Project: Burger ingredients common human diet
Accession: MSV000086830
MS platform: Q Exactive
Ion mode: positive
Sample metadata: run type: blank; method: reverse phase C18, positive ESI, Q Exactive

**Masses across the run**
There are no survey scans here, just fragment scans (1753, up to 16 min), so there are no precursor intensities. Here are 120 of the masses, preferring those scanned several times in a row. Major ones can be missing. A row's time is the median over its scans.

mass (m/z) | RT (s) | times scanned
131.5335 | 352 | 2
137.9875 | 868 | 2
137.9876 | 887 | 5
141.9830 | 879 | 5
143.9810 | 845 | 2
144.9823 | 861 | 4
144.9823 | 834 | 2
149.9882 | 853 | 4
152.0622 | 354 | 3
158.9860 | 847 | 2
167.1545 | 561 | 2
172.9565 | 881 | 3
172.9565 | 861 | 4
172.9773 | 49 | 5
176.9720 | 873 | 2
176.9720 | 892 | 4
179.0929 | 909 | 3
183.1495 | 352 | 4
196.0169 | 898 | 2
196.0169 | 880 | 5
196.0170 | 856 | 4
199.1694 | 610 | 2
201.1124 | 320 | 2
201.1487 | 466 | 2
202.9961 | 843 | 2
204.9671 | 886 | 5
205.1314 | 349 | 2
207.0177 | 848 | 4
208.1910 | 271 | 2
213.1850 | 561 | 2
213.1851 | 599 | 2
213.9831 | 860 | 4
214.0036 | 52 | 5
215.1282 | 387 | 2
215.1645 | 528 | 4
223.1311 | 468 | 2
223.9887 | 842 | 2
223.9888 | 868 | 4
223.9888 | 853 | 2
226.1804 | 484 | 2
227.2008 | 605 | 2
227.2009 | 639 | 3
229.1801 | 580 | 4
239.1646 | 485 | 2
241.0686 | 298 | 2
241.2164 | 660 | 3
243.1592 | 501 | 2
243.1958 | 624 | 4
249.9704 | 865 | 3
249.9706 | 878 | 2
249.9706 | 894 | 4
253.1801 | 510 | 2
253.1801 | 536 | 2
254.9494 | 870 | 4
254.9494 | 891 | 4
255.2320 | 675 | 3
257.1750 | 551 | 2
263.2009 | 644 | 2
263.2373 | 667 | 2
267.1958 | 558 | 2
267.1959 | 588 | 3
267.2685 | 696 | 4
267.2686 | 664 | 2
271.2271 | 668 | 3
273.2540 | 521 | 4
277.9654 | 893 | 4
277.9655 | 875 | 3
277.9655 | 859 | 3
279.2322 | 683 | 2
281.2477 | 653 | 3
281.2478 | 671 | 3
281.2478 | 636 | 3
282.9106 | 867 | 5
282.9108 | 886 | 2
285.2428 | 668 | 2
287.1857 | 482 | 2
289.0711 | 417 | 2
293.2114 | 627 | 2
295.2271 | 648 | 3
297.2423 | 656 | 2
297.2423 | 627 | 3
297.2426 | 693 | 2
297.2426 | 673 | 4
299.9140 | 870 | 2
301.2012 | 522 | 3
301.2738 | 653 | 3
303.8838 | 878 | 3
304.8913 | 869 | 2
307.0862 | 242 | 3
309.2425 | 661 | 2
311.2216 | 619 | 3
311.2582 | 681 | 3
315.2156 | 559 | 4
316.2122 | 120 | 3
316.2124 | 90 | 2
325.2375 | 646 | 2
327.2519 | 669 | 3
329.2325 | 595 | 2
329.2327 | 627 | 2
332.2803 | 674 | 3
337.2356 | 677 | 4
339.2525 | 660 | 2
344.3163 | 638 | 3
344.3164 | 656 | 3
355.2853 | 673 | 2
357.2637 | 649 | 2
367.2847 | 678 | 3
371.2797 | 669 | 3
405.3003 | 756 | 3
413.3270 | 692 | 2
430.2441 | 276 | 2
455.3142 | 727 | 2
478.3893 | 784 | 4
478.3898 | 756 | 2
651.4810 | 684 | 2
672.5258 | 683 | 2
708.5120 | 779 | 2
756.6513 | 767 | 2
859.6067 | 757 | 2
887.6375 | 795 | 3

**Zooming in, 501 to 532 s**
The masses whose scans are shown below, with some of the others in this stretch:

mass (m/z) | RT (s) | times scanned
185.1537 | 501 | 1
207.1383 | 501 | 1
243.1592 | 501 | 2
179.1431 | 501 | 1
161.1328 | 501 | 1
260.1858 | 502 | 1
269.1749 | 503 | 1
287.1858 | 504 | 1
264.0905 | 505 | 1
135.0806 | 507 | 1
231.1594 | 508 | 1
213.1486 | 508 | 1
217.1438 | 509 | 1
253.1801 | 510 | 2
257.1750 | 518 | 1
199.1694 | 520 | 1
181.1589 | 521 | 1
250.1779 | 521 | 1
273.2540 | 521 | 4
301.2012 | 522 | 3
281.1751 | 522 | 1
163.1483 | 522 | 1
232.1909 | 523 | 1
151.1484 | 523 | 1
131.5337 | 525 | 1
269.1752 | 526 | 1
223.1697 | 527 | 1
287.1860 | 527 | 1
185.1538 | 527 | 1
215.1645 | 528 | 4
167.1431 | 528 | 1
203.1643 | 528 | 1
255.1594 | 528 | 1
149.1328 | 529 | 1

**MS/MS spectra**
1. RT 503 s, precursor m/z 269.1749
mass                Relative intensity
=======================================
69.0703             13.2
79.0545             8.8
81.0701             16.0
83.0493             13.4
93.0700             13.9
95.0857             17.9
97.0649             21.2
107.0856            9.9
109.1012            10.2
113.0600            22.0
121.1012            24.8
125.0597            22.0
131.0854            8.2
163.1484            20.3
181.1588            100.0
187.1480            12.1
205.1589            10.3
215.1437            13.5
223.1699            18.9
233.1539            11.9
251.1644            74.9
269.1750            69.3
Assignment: Composition C15H25O4+; not identified further. Estimated probability 1.00.
Peaks:
  69.0703 = C5H9+
  79.0545 = C6H7+
  81.0701 = C6H9+
  83.0493 = C5H7O+
  93.0700 = C7H9+
  95.0857 = C7H11+
  97.0649 = C6H9O+
  107.0856 = C8H11+
  109.1012 = C8H13+
  113.0600 = C6H9O2+
  125.0597 = C7H9O2+
  131.0854 = C10H11+
  163.1484 = C12H19+
  181.1588 = C12H21O+ loss of C3H4O3
  187.1480 = C14H19+
  205.1589 = C14H21O+ loss of CH2O2 + H2O
  215.1437 = C15H19O+ loss of 3 H2O
  223.1699 = C14H23O2+ loss of CH2O2
  233.1539 = C15H21O2+ loss of 2 H2O
  251.1644 = C15H23O3+ loss of H2O
  269.1750 = C15H25O4+ (precursor)

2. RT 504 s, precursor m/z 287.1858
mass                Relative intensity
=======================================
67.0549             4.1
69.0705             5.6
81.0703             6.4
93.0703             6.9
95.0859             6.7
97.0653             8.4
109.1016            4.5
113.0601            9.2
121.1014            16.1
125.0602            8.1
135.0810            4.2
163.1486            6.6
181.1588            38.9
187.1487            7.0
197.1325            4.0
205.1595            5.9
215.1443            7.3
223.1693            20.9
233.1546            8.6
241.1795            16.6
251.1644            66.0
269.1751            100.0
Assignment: Likely formula C15H26O5 ([M+H]+, ion C15H27O5+). Estimated probability 0.98.
Peaks:
  67.0549 = C5H7+
  69.0705 = C5H9+
  81.0703 = C6H9+
  93.0703 = C7H9+
  95.0859 = C7H11+
  97.0653 = C6H9O+
  109.1016 = C8H13+
  113.0601 = C6H9O2+
  125.0602 = C7H9O2+
  135.0810 = C9H11O+
  163.1486 = C12H19+
  181.1588 = C12H21O+
  187.1487 = C14H19+
  197.1325 = C15H17+
  205.1595 = C14H21O+
  215.1443 = C15H19O+
  223.1693 = C14H23O2+ loss of CH2O2 + H2O
  233.1546 = C15H21O2+ loss of 3 H2O
  241.1795 = C14H25O3+ loss of CH2O2
  251.1644 = C15H23O3+ loss of 2 H2O
  269.1751 = C15H25O4+ loss of H2O
Candidates for C15H26O5 [M+H]+, with the chance of each:
  O=C(O)CCCCCCCCCCCC(=O)CC(=O)O (in silico), p=0.10
  4-oxopentadecanedioic acid, O=C(O)CCCCCCCCCCC(=O)CCC(=O)O, p=0.06
  6-oxopentadecanedioic acid, O=C(O)CCCCCCCCC(=O)CCCCC(=O)O, p=0.04
  not listed, p=0.80

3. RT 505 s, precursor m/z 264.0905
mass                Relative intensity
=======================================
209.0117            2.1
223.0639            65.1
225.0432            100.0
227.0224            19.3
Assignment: Likely siloxane background ion. Estimated probability 0.95.

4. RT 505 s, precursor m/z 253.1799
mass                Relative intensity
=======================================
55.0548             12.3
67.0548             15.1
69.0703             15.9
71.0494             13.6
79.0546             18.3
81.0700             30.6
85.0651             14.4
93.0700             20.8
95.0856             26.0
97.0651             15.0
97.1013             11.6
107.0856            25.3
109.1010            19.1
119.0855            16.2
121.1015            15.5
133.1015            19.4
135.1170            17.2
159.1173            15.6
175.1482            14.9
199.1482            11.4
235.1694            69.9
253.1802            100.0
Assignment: Composition C15H25O3+; not identified further. Estimated probability 1.00.
Peaks:
  55.0548 = C4H7+
  67.0548 = C5H7+
  69.0703 = C5H9+
  71.0494 = C4H7O+
  79.0546 = C6H7+
  81.0700 = C6H9+
  85.0651 = C5H9O+
  93.0700 = C7H9+
  95.0856 = C7H11+
  97.0651 = C6H9O+
  97.1013 = C7H13+
  107.0856 = C8H11+
  109.1010 = C8H13+
  119.0855 = C9H11+
  133.1015 = C10H13+
  135.1170 = C10H15+
  159.1173 = C12H15+
  175.1482 = C13H19+ loss of C2H6O3
  199.1482 = C15H19+ loss of 3 H2O
  235.1694 = C15H23O2+ loss of H2O
  253.1802 = C15H25O3+ (precursor)

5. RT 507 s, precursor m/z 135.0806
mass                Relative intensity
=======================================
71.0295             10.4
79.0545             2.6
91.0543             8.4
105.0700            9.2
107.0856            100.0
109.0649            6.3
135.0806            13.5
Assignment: Composition C9H11O+; not identified further. Estimated probability 1.00. Likely class: Benzene and substituted derivatives.
Peaks:
  91.0543 = C7H7+ loss of C2H4O
  105.0700 = C8H9+ loss of CH2O
  107.0856 = C8H11+ loss of CO
  109.0649 = C7H9O+ loss of C2H2
  135.0806 = C9H11O+ (precursor)

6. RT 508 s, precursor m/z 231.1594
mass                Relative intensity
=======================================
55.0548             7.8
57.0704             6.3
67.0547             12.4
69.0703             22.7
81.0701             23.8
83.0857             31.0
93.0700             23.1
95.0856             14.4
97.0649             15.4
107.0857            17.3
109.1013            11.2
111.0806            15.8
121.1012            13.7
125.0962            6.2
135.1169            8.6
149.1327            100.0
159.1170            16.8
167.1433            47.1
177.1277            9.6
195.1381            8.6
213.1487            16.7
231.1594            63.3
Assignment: Likely formula C12H22O4 ([M+H]+, ion C12H23O4+). Estimated probability 0.98. Likely class: Fatty Acyls.
Peaks:
  55.0548 = C4H7+
  57.0704 = C4H9+
  67.0547 = C5H7+
  69.0703 = C5H9+
  81.0701 = C6H9+
  83.0857 = C6H11+
  93.0700 = C7H9+
  95.0856 = C7H11+
  97.0649 = C6H9O+
  107.0857 = C8H11+
  109.1013 = C8H13+
  111.0806 = C7H11O+
  125.0962 = C8H13O+
  135.1169 = C10H15+
  149.1327 = C11H17+
  159.1170 = C12H15+
  167.1433 = C11H19O+ loss of CH2O2 + H2O
  177.1277 = C12H17O+ loss of 3 H2O
  195.1381 = C12H19O2+ loss of 2 H2O
  213.1487 = C12H21O3+ loss of H2O
  231.1594 = C12H23O4+ (precursor)
Candidates for C12H22O4 [M+H]+, with the chance of each:
  Dodecanedioic acid, O=C(O)CCCCCCCCCCC(=O)O, p=0.39
  not listed, p=0.61

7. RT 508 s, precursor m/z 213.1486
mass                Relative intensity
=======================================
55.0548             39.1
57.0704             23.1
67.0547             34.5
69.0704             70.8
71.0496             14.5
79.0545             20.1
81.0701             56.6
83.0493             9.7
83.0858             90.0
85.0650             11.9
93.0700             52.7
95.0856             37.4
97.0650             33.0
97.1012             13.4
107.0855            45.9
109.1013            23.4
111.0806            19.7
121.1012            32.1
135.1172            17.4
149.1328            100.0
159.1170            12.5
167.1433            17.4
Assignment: Appears at about the same time as scan 6, and together they fit one molecule, C12H22O4, as [M+H]+ there and [M+H-H2O]+ here. So this ion is probably C12H21O3+.
Peaks:
  55.0548 = C4H7+
  57.0704 = C4H9+
  67.0547 = C5H7+
  69.0704 = C5H9+
  71.0496 = C4H7O+
  79.0545 = C6H7+
  81.0701 = C6H9+
  83.0493 = C5H7O+
  83.0858 = C6H11+
  85.0650 = C5H9O+
  93.0700 = C7H9+
  95.0856 = C7H11+
  97.0650 = C6H9O+
  97.1012 = C7H13+
  107.0855 = C8H11+
  109.1013 = C8H13+
  111.0806 = C7H11O+
  135.1172 = C10H15+ loss of C2H6O3
  149.1328 = C11H17+ loss of CH2O2 + H2O
  159.1170 = C12H15+ loss of 3 H2O
  167.1433 = C11H19O+ loss of CH2O2

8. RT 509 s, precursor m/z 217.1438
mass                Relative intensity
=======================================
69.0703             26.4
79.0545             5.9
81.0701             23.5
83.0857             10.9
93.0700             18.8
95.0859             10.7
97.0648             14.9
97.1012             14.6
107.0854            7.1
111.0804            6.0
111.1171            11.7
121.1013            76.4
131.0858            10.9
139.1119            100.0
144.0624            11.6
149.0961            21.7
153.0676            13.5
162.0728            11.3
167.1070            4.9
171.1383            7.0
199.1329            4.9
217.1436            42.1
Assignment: Formula C11H20O4, ion [M+H]+. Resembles 10-Methoxy-10-oxodecanoic acid (C(=O)(CCCCCCCCC(=O)O)OC) but not peak for peak; possibly an isomer. In shorthand, FA 10:1;O2 methyl ester. (Organic acids and derivatives > Hydroxy acids and derivatives).
Peaks:
  69.0703 = C5H9+
  79.0545 = C6H7+
  81.0701 = C6H9+
  83.0857 = C6H11+
  93.0700 = C7H9+
  95.0859 = C7H11+
  97.0648 = C6H9O+
  97.1012 = C7H13+
  107.0854 = C8H11+
  111.1171 = C8H15+
  131.0858 = C10H11+
  139.1119 = C9H15O+ loss of C2H6O3
  149.0961 = C10H13O+
  167.1070 = C10H15O2+
  171.1383 = C10H19O2+ loss of CH2O2
  217.1436 = C11H21O4+ (precursor)

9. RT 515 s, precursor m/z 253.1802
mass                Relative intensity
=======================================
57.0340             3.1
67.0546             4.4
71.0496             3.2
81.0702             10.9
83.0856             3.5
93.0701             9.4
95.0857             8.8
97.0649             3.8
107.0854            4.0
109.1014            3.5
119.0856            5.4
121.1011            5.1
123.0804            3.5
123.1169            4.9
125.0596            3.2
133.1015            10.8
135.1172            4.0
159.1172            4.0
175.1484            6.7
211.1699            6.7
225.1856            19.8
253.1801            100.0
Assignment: Composition C15H25O3+; not identified further. Estimated probability 1.00.
Peaks:
  57.0340 = C3H5O+
  67.0546 = C5H7+
  71.0496 = C4H7O+
  81.0702 = C6H9+
  83.0856 = C6H11+
  93.0701 = C7H9+
  95.0857 = C7H11+
  97.0649 = C6H9O+
  107.0854 = C8H11+
  109.1014 = C8H13+
  119.0856 = C9H11+
  123.0804 = C8H11O+
  123.1169 = C9H15+
  125.0596 = C7H9O2+
  133.1015 = C10H13+
  135.1172 = C10H15+
  159.1172 = C12H15+
  175.1484 = C13H19+ loss of C2H6O3
  211.1699 = C13H23O2+ loss of C2H2O
  225.1856 = C14H25O2+ loss of CO
  253.1801 = C15H25O3+ (precursor)

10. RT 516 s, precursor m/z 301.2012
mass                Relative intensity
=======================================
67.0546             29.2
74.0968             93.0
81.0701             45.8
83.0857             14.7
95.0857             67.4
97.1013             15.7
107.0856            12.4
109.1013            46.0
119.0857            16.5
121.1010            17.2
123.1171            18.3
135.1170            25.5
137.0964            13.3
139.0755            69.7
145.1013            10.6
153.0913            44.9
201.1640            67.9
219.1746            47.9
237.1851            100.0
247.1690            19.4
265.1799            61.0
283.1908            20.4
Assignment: Likely formula C16H28O5 ([M+H]+, ion C16H29O5+). Estimated probability 0.97.
Peaks:
  67.0546 = C5H7+
  81.0701 = C6H9+
  83.0857 = C6H11+
  95.0857 = C7H11+
  97.1013 = C7H13+
  107.0856 = C8H11+
  109.1013 = C8H13+
  119.0857 = C9H11+
  123.1171 = C9H15+
  135.1170 = C10H15+
  137.0964 = C9H13O+
  139.0755 = C8H11O2+
  145.1013 = C11H13+
  153.0913 = C9H13O2+
  201.1640 = C15H21+
  219.1746 = C15H23O+
  237.1851 = C15H25O2+ loss of CH2O2 + H2O
  247.1690 = C16H23O2+ loss of 3 H2O
  265.1799 = C16H25O3+ loss of 2 H2O
  283.1908 = C16H27O4+ loss of H2O
Candidates for C16H28O5 [M+H]+, with the chance of each:
  O=C(O)CCCCCCCC(=O)CCCCCCC(=O)O (in silico), p=0.11
  not listed, p=0.89

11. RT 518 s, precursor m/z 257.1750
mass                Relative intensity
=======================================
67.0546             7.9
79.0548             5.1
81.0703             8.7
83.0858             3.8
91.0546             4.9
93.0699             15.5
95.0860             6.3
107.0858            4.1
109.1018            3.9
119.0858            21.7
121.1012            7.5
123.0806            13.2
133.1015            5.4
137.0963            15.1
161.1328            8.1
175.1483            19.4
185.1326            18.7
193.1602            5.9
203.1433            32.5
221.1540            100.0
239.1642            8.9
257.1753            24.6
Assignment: A weak lead: FA 14:2;O2, C14H24O4, [M+H]+. Estimated probability 0.64.
Peaks:
  67.0546 = C5H7+
  79.0548 = C6H7+
  81.0703 = C6H9+
  91.0546 = C7H7+
  93.0699 = C7H9+
  95.0860 = C7H11+
  107.0858 = C8H11+
  119.0858 = C9H11+
  123.0806 = C8H11O+
  133.1015 = C10H13+
  137.0963 = C9H13O+
  161.1328 = C12H17+
  175.1483 = C13H19+
  185.1326 = C14H17+
  203.1433 = C14H19O+ loss of 3 H2O
  221.1540 = C14H21O2+ loss of 2 H2O
  239.1642 = C14H23O3+ loss of H2O
  257.1753 = C14H25O4+ (precursor)

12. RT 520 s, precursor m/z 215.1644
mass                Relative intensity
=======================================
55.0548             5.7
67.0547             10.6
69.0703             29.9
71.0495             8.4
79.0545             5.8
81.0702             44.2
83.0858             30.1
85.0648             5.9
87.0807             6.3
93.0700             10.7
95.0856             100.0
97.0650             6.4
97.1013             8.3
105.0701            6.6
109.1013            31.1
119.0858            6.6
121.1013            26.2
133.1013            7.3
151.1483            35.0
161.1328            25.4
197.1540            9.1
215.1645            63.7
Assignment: Level 3: related to the [M+H-H2O]+ ion of Dodecanedioic acid, O=C(O)CCCCCCCCCCC(=O)O, with +H2 (+2.0157 Da). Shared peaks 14, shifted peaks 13. That gives C12H23O3+. Most simply two more hydrogens (a reduced form), position undetermined. The scaffold is a hypothesis.
Peaks:
  55.0548 = C4H7+
  67.0547 = C5H7+
  69.0703 = C5H9+
  71.0495 = C4H7O+
  79.0545 = C6H7+
  81.0702 = C6H9+
  83.0858 = C6H11+
  85.0648 = C5H9O+
  87.0807 = C5H11O+
  93.0700 = C7H9+
  95.0856 = C7H11+
  97.0650 = C6H9O+
  97.1013 = C7H13+
  105.0701 = C8H9+
  109.1013 = C8H13+
  119.0858 = C9H11+
  133.1013 = C10H13+
  151.1483 = C11H19+ loss of CH2O2 + H2O
  161.1328 = C12H17+ loss of 3 H2O
  215.1645 = C12H23O3+ (precursor)

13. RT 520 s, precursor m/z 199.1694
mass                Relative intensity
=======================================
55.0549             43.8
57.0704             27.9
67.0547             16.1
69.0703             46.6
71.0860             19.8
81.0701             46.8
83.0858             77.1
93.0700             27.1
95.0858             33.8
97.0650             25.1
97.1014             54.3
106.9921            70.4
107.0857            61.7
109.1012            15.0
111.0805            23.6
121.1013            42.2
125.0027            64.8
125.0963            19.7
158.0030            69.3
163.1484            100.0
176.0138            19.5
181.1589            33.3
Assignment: Composition C12H23O2+; not identified further. Estimated probability 1.00.
Peaks:
  55.0549 = C4H7+
  57.0704 = C4H9+
  67.0547 = C5H7+
  69.0703 = C5H9+
  71.0860 = C5H11+
  81.0701 = C6H9+
  83.0858 = C6H11+
  93.0700 = C7H9+
  95.0858 = C7H11+
  97.0650 = C6H9O+
  97.1014 = C7H13+
  107.0857 = C8H11+
  109.1012 = C8H13+ loss of C4H10O2
  111.0805 = C7H11O+ loss of C5H12O
  125.0963 = C8H13O+ loss of C4H10O
  163.1484 = C12H19+ loss of 2 H2O
  181.1589 = C12H21O+ loss of H2O

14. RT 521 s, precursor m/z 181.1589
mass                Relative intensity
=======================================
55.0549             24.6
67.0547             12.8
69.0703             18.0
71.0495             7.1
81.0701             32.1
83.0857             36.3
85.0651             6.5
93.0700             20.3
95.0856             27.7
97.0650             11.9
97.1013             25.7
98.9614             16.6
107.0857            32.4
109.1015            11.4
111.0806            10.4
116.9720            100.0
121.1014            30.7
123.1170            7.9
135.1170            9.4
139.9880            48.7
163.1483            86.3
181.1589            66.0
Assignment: Composition C12H21O+; not identified further. Estimated probability 1.00.
Peaks:
  55.0549 = C4H7+
  67.0547 = C5H7+
  69.0703 = C5H9+
  71.0495 = C4H7O+
  81.0701 = C6H9+
  83.0857 = C6H11+ loss of C6H10O
  85.0651 = C5H9O+ loss of C7H12
  93.0700 = C7H9+ loss of C5H12O
  95.0856 = C7H11+ loss of C5H10O
  97.0650 = C6H9O+ loss of C6H12
  97.1013 = C7H13+ loss of C5H8O
  107.0857 = C8H11+ loss of C4H10O
  109.1015 = C8H13+ loss of C4H8O
  111.0806 = C7H11O+ loss of C5H10
  123.1170 = C9H15+ loss of C3H6O
  135.1170 = C10H15+ loss of C2H6O
  163.1483 = C12H19+ loss of H2O
  181.1589 = C12H21O+ (precursor)

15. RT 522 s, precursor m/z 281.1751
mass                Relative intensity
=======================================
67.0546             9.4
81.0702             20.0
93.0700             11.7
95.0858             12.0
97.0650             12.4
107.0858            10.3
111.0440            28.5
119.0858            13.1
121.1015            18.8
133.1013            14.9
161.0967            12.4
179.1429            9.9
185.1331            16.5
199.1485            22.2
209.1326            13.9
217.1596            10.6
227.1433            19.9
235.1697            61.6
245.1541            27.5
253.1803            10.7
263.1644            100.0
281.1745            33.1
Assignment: Composition C16H25O4+; not identified further. Estimated probability 1.00.
Peaks:
  67.0546 = C5H7+
  81.0702 = C6H9+
  93.0700 = C7H9+
  95.0858 = C7H11+
  97.0650 = C6H9O+
  107.0858 = C8H11+
  111.0440 = C6H7O2+
  119.0858 = C9H11+
  133.1013 = C10H13+
  161.0967 = C11H13O+
  179.1429 = C12H19O+
  185.1331 = C14H17+
  199.1485 = C15H19+
  209.1326 = C16H17+
  217.1596 = C15H21O+ loss of CH2O2 + H2O
  227.1433 = C16H19O+ loss of 3 H2O
  235.1697 = C15H23O2+ loss of CH2O2
  245.1541 = C16H21O2+ loss of 2 H2O
  253.1803 = C15H25O3+ loss of CO
  263.1644 = C16H23O3+ loss of H2O
  281.1745 = C16H25O4+ (precursor)

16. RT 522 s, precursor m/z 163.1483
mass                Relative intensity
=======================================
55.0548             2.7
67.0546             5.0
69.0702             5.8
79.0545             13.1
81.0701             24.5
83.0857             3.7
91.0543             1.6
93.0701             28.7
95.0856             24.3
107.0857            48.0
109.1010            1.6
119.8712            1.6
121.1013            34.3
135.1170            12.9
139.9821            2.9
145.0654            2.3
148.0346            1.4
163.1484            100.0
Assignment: Composition C12H19+; not identified further. Estimated probability 1.00.
Peaks:
  55.0548 = C4H7+
  67.0546 = C5H7+ loss of C7H12
  69.0702 = C5H9+ loss of C7H10
  79.0545 = C6H7+ loss of C6H12
  81.0701 = C6H9+ loss of C6H10
  83.0857 = C6H11+ loss of C6H8
  93.0701 = C7H9+ loss of C5H10
  95.0856 = C7H11+ loss of C5H8
  107.0857 = C8H11+ loss of C4H8
  135.1170 = C10H15+ loss of C2H4
  163.1484 = C12H19+ (precursor)

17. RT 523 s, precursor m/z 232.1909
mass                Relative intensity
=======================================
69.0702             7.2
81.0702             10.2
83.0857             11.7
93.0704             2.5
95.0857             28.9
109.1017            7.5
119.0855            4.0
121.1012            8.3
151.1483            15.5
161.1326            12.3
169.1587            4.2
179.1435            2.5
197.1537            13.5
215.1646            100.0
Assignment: Composition C12H26NO3+; not identified further. Estimated probability 1.00.
Peaks:
  69.0702 = C5H9+
  81.0702 = C6H9+
  83.0857 = C6H11+
  95.0857 = C7H11+
  109.1017 = C8H13+
  119.0855 = C9H11+
  151.1483 = C11H19+
  161.1326 = C12H17+
  169.1587 = C11H21O+ loss of CH5NO2
  197.1537 = C12H21O2+ loss of H2O + NH3
  215.1646 = C12H23O3+ loss of NH3

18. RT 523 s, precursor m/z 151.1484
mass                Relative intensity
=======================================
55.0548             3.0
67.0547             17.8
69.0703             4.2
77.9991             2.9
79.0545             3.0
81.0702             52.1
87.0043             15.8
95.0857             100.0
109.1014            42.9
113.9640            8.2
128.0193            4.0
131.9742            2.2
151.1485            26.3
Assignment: Composition C11H19+; not identified further. Estimated probability 1.00.
Peaks:
  67.0547 = C5H7+ loss of C6H12
  69.0703 = C5H9+ loss of C6H10
  81.0702 = C6H9+ loss of C5H10
  95.0857 = C7H11+ loss of C4H8
  109.1014 = C8H13+ loss of C3H6
  151.1485 = C11H19+ (precursor)

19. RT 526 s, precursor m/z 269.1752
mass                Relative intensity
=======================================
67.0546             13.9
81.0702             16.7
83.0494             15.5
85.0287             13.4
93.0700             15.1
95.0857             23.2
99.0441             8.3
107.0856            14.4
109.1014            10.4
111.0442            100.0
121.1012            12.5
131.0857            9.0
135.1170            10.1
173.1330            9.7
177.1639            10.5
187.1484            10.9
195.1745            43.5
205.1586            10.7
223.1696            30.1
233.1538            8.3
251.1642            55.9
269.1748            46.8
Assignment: Composition C15H25O4+; not identified further. Estimated probability 0.99.
Peaks:
  67.0546 = C5H7+
  81.0702 = C6H9+
  83.0494 = C5H7O+
  85.0287 = C4H5O2+
  93.0700 = C7H9+
  95.0857 = C7H11+
  99.0441 = C5H7O2+
  107.0856 = C8H11+
  109.1014 = C8H13+
  111.0442 = C6H7O2+
  131.0857 = C10H11+
  135.1170 = C10H15+
  173.1330 = C13H17+
  177.1639 = C13H21+ loss of C2H4O4
  187.1484 = C14H19+
  195.1745 = C13H23O+ loss of C2H2O3
  205.1586 = C14H21O+ loss of CH2O2 + H2O
  223.1696 = C14H23O2+ loss of CH2O2
  233.1538 = C15H21O2+ loss of 2 H2O
  251.1642 = C15H23O3+ loss of H2O
  269.1748 = C15H25O4+ (precursor)

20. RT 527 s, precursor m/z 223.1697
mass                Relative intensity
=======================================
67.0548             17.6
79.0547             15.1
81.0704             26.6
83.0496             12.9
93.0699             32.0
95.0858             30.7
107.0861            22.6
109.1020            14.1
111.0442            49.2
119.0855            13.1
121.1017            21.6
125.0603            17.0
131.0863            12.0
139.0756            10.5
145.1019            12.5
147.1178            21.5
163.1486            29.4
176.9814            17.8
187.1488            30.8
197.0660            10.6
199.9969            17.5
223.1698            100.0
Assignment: Composition C14H23O2+; not identified further. May be an in-source fragment. Estimated probability 1.00.
Peaks:
  67.0548 = C5H7+
  79.0547 = C6H7+
  81.0704 = C6H9+
  83.0496 = C5H7O+
  93.0699 = C7H9+
  95.0858 = C7H11+
  107.0861 = C8H11+
  109.1020 = C8H13+
  111.0442 = C6H7O2+
  119.0855 = C9H11+
  125.0603 = C7H9O2+ loss of C7H14
  139.0756 = C8H11O2+ loss of C6H12
  145.1019 = C11H13+
  147.1178 = C11H15+ loss of C3H8O2
  163.1486 = C12H19+ loss of C2H4O2
  187.1488 = C14H19+ loss of 2 H2O
  223.1698 = C14H23O2+ (precursor)

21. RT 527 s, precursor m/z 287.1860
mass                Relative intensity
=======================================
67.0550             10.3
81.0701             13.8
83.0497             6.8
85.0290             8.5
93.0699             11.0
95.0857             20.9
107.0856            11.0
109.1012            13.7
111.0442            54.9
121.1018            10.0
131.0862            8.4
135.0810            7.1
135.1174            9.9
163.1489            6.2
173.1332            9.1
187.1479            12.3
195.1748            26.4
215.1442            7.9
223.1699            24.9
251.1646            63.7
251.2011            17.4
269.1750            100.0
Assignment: [M+H]+ of C15H26O5; a weak lead is 4-oxopentadecanedioic acid, O=C(O)CCCCCCCCCCC(=O)CCC(=O)O or something close to it. Estimated probability 0.50.
Peaks:
  67.0550 = C5H7+
  81.0701 = C6H9+
  83.0497 = C5H7O+
  85.0290 = C4H5O2+
  93.0699 = C7H9+
  95.0857 = C7H11+
  107.0856 = C8H11+
  109.1012 = C8H13+
  111.0442 = C6H7O2+
  131.0862 = C10H11+
  135.0810 = C9H11O+
  135.1174 = C10H15+
  163.1489 = C12H19+
  173.1332 = C13H17+
  187.1479 = C14H19+
  195.1748 = C13H23O+ loss of C2H4O4
  215.1442 = C15H19O+
  223.1699 = C14H23O2+ loss of CH2O2 + H2O
  251.1646 = C15H23O3+ loss of 2 H2O
  269.1750 = C15H25O4+ loss of H2O
Candidates for C15H26O5 [M+H]+, with the chance of each:
  4-oxopentadecanedioic acid, O=C(O)CCCCCCCCCCC(=O)CCC(=O)O, p=0.33
  not listed, p=0.67

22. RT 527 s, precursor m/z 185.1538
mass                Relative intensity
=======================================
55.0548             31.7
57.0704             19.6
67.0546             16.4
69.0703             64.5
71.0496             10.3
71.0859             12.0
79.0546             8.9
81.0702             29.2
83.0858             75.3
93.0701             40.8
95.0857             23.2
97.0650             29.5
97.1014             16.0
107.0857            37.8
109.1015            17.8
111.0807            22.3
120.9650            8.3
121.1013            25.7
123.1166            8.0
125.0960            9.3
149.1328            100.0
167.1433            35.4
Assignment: [M+H]+ of C11H20O2; probably delta-Undecalactone, CCCCCCC1CCCC(=O)O1 or a near isomer. Estimated probability 0.80.
Peaks:
  55.0548 = C4H7+
  57.0704 = C4H9+
  67.0546 = C5H7+
  69.0703 = C5H9+
  71.0496 = C4H7O+
  71.0859 = C5H11+
  79.0546 = C6H7+
  81.0702 = C6H9+
  83.0858 = C6H11+
  93.0701 = C7H9+
  95.0857 = C7H11+ loss of C4H10O2
  97.0650 = C6H9O+ loss of C5H12O
  97.1014 = C7H13+ loss of C4H8O2
  107.0857 = C8H11+
  109.1015 = C8H13+ loss of C3H8O2
  111.0807 = C7H11O+ loss of C4H10O
  123.1166 = C9H15+ loss of C2H6O2
  125.0960 = C8H13O+ loss of C3H8O
  149.1328 = C11H17+ loss of 2 H2O
  167.1433 = C11H19O+ loss of H2O
Candidates, with the chance of each:
  delta-Undecalactone, CCCCCCC1CCCC(=O)O1 as [M+H]+, p=0.31
  11-hydroxyundecanoic acid, O=C(O)CCCCCCCCCCO as [M+H-H2O]+, p=0.06
  CCCCCCC1(C)CCC(=O)O1 as [M+H]+, p=0.04
  not listed, p=0.59

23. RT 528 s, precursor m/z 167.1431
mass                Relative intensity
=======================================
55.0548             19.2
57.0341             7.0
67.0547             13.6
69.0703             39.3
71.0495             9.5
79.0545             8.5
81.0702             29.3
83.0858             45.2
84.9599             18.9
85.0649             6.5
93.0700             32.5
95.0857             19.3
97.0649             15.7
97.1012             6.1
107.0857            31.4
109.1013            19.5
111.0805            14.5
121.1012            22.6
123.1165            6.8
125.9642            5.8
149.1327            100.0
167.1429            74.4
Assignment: Comes out with scan 22, and the two masses fit one molecule, C11H20O2, as [M+H]+ there and [M+H-H2O]+ here. So this ion is probably C11H19O+.
Peaks:
  55.0548 = C4H7+
  57.0341 = C3H5O+
  67.0547 = C5H7+
  69.0703 = C5H9+ loss of C6H10O
  71.0495 = C4H7O+ loss of C7H12
  79.0545 = C6H7+ loss of C5H12O
  81.0702 = C6H9+ loss of C5H10O
  83.0858 = C6H11+ loss of C5H8O
  85.0649 = C5H9O+ loss of C6H10
  93.0700 = C7H9+ loss of C4H10O
  95.0857 = C7H11+ loss of C4H8O
  97.0649 = C6H9O+ loss of C5H10
  97.1012 = C7H13+ loss of C4H6O
  107.0857 = C8H11+ loss of C3H8O
  109.1013 = C8H13+ loss of C3H6O
  111.0805 = C7H11O+ loss of C4H8
  123.1165 = C9H15+ loss of C2H4O
  149.1327 = C11H17+ loss of H2O
  167.1429 = C11H19O+ (precursor)

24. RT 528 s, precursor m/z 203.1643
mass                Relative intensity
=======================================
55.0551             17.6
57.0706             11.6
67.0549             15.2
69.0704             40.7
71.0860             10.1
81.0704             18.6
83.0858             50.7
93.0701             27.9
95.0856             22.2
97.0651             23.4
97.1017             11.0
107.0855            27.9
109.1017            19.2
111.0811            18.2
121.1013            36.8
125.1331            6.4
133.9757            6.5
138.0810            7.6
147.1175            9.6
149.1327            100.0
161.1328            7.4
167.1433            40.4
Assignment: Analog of 3-Hydroxydecanoic acid (CCCCCCCC(O)CC(=O)O); mass difference +14.0157, +CH2. 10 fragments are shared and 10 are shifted. So [M+H]+ of C11H22O3. Most simply one more CH2 (methylated form or homolog), position undetermined. The scaffold is a hypothesis.
Peaks:
  55.0551 = C4H7+
  57.0706 = C4H9+
  67.0549 = C5H7+
  69.0704 = C5H9+
  71.0860 = C5H11+
  81.0704 = C6H9+
  83.0858 = C6H11+
  93.0701 = C7H9+
  95.0856 = C7H11+
  97.0651 = C6H9O+
  97.1017 = C7H13+
  107.0855 = C8H11+
  109.1017 = C8H13+
  111.0811 = C7H11O+
  125.1331 = C9H17+ loss of C2H6O3
  149.1327 = C11H17+ loss of 3 H2O
  167.1433 = C11H19O+ loss of 2 H2O

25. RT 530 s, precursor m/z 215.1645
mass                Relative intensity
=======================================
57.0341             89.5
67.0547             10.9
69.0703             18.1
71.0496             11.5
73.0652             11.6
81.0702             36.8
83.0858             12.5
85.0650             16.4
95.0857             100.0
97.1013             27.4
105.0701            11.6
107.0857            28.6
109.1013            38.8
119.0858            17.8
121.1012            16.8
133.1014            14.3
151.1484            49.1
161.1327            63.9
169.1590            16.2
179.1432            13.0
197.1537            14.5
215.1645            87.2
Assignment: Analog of 10-Hydroxydecanoic acid (O=C(O)CCCCCCCCCO); mass difference +26.0157, +C2H2. 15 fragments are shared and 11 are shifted. So [M+H]+ of C12H22O3. Treat the relationship as a lead only.
Peaks:
  57.0341 = C3H5O+
  67.0547 = C5H7+
  69.0703 = C5H9+
  71.0496 = C4H7O+
  81.0702 = C6H9+
  83.0858 = C6H11+
  85.0650 = C5H9O+
  95.0857 = C7H11+
  97.1013 = C7H13+
  105.0701 = C8H9+
  107.0857 = C8H11+
  109.1013 = C8H13+
  119.0858 = C9H11+
  133.1014 = C10H13+
  161.1327 = C12H17+ loss of 3 H2O
  179.1432 = C12H19O+ loss of 2 H2O
  215.1645 = C12H23O3+ (precursor)

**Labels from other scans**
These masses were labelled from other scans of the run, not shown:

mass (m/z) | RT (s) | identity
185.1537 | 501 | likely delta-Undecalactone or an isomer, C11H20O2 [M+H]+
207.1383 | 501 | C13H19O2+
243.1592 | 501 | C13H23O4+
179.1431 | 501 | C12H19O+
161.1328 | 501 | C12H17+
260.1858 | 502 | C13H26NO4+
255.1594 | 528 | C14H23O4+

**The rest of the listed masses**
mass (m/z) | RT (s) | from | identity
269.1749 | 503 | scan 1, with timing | probably [M+H-H2O]+ of the molecule that gives 287.1858 (C15H26O5)
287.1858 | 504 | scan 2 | probably C15H26O5 [M+H]+
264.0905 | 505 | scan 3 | probably a siloxane background ion
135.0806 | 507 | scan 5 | C9H11O+
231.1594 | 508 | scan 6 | probably C12H22O4 [M+H]+
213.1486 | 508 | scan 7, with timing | probably [M+H-H2O]+ of the molecule that gives 231.1594 (C12H22O4)
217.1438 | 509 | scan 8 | tentatively 10-Methoxy-10-oxodecanoic acid or an isomer, C11H20O4 [M+H]+, usually a lab contaminant
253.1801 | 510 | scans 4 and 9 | C15H25O3+
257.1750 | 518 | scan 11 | tentatively FA 14:2;O2, C14H24O4 [M+H]+
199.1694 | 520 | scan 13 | C12H23O2+
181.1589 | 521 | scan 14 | C12H21O+
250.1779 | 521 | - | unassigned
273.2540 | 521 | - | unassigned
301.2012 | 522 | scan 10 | probably C16H28O5 [M+H]+
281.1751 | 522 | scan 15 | C16H25O4+
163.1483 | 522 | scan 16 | C12H19+
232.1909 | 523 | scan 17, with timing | probably [M+NH4]+ of the molecule that gives 215.1645 (C12H22O3)
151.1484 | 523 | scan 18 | C11H19+
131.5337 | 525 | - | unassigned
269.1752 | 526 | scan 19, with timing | probably [M+H-H2O]+ of the molecule that gives 287.1860 (tentatively 4-oxopentadecanedioic acid or an isomer)
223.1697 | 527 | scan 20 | C14H23O2+
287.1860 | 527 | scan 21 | tentatively 4-oxopentadecanedioic acid or an isomer, C15H26O5 [M+H]+
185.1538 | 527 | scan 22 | likely delta-Undecalactone or an isomer, C11H20O2 [M+H]+
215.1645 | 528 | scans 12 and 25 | probably C12H22O3 [M+H]+
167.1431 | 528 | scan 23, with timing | probably [M+H-H2O]+ of the molecule that gives 185.1538 (likely delta-Undecalactone or an isomer)
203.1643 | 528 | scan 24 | probably C11H22O3 [M+H]+
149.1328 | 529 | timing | probably [M+H-2H2O]+ of the molecule that gives 185.1538 (likely delta-Undecalactone or an isomer)

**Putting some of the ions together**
- At 504 s, 2 masses probably come from one molecule, C15H26O5: 287.1858 [M+H]+ and 269.1749 [M+H-H2O]+.
- At 508 s, 2 masses probably come from one molecule, C12H22O4: 231.1594 [M+H]+ and 213.1486 [M+H-H2O]+.
- At 527 s, 2 masses probably come from one molecule, tentatively 4-oxopentadecanedioic acid or an isomer (C15H26O5): 287.1860 [M+H]+ and 269.1752 [M+H-H2O]+.
- At 527 s, 3 masses probably come from one molecule, likely delta-Undecalactone or an isomer (C11H20O2): 185.1538 [M+H]+, 167.1431 [M+H-H2O]+ and 149.1328 [M+H-2H2O]+.
- At 528 s, 2 masses probably come from one molecule, C12H22O3: 215.1645 [M+H]+ and 232.1909 [M+NH4]+.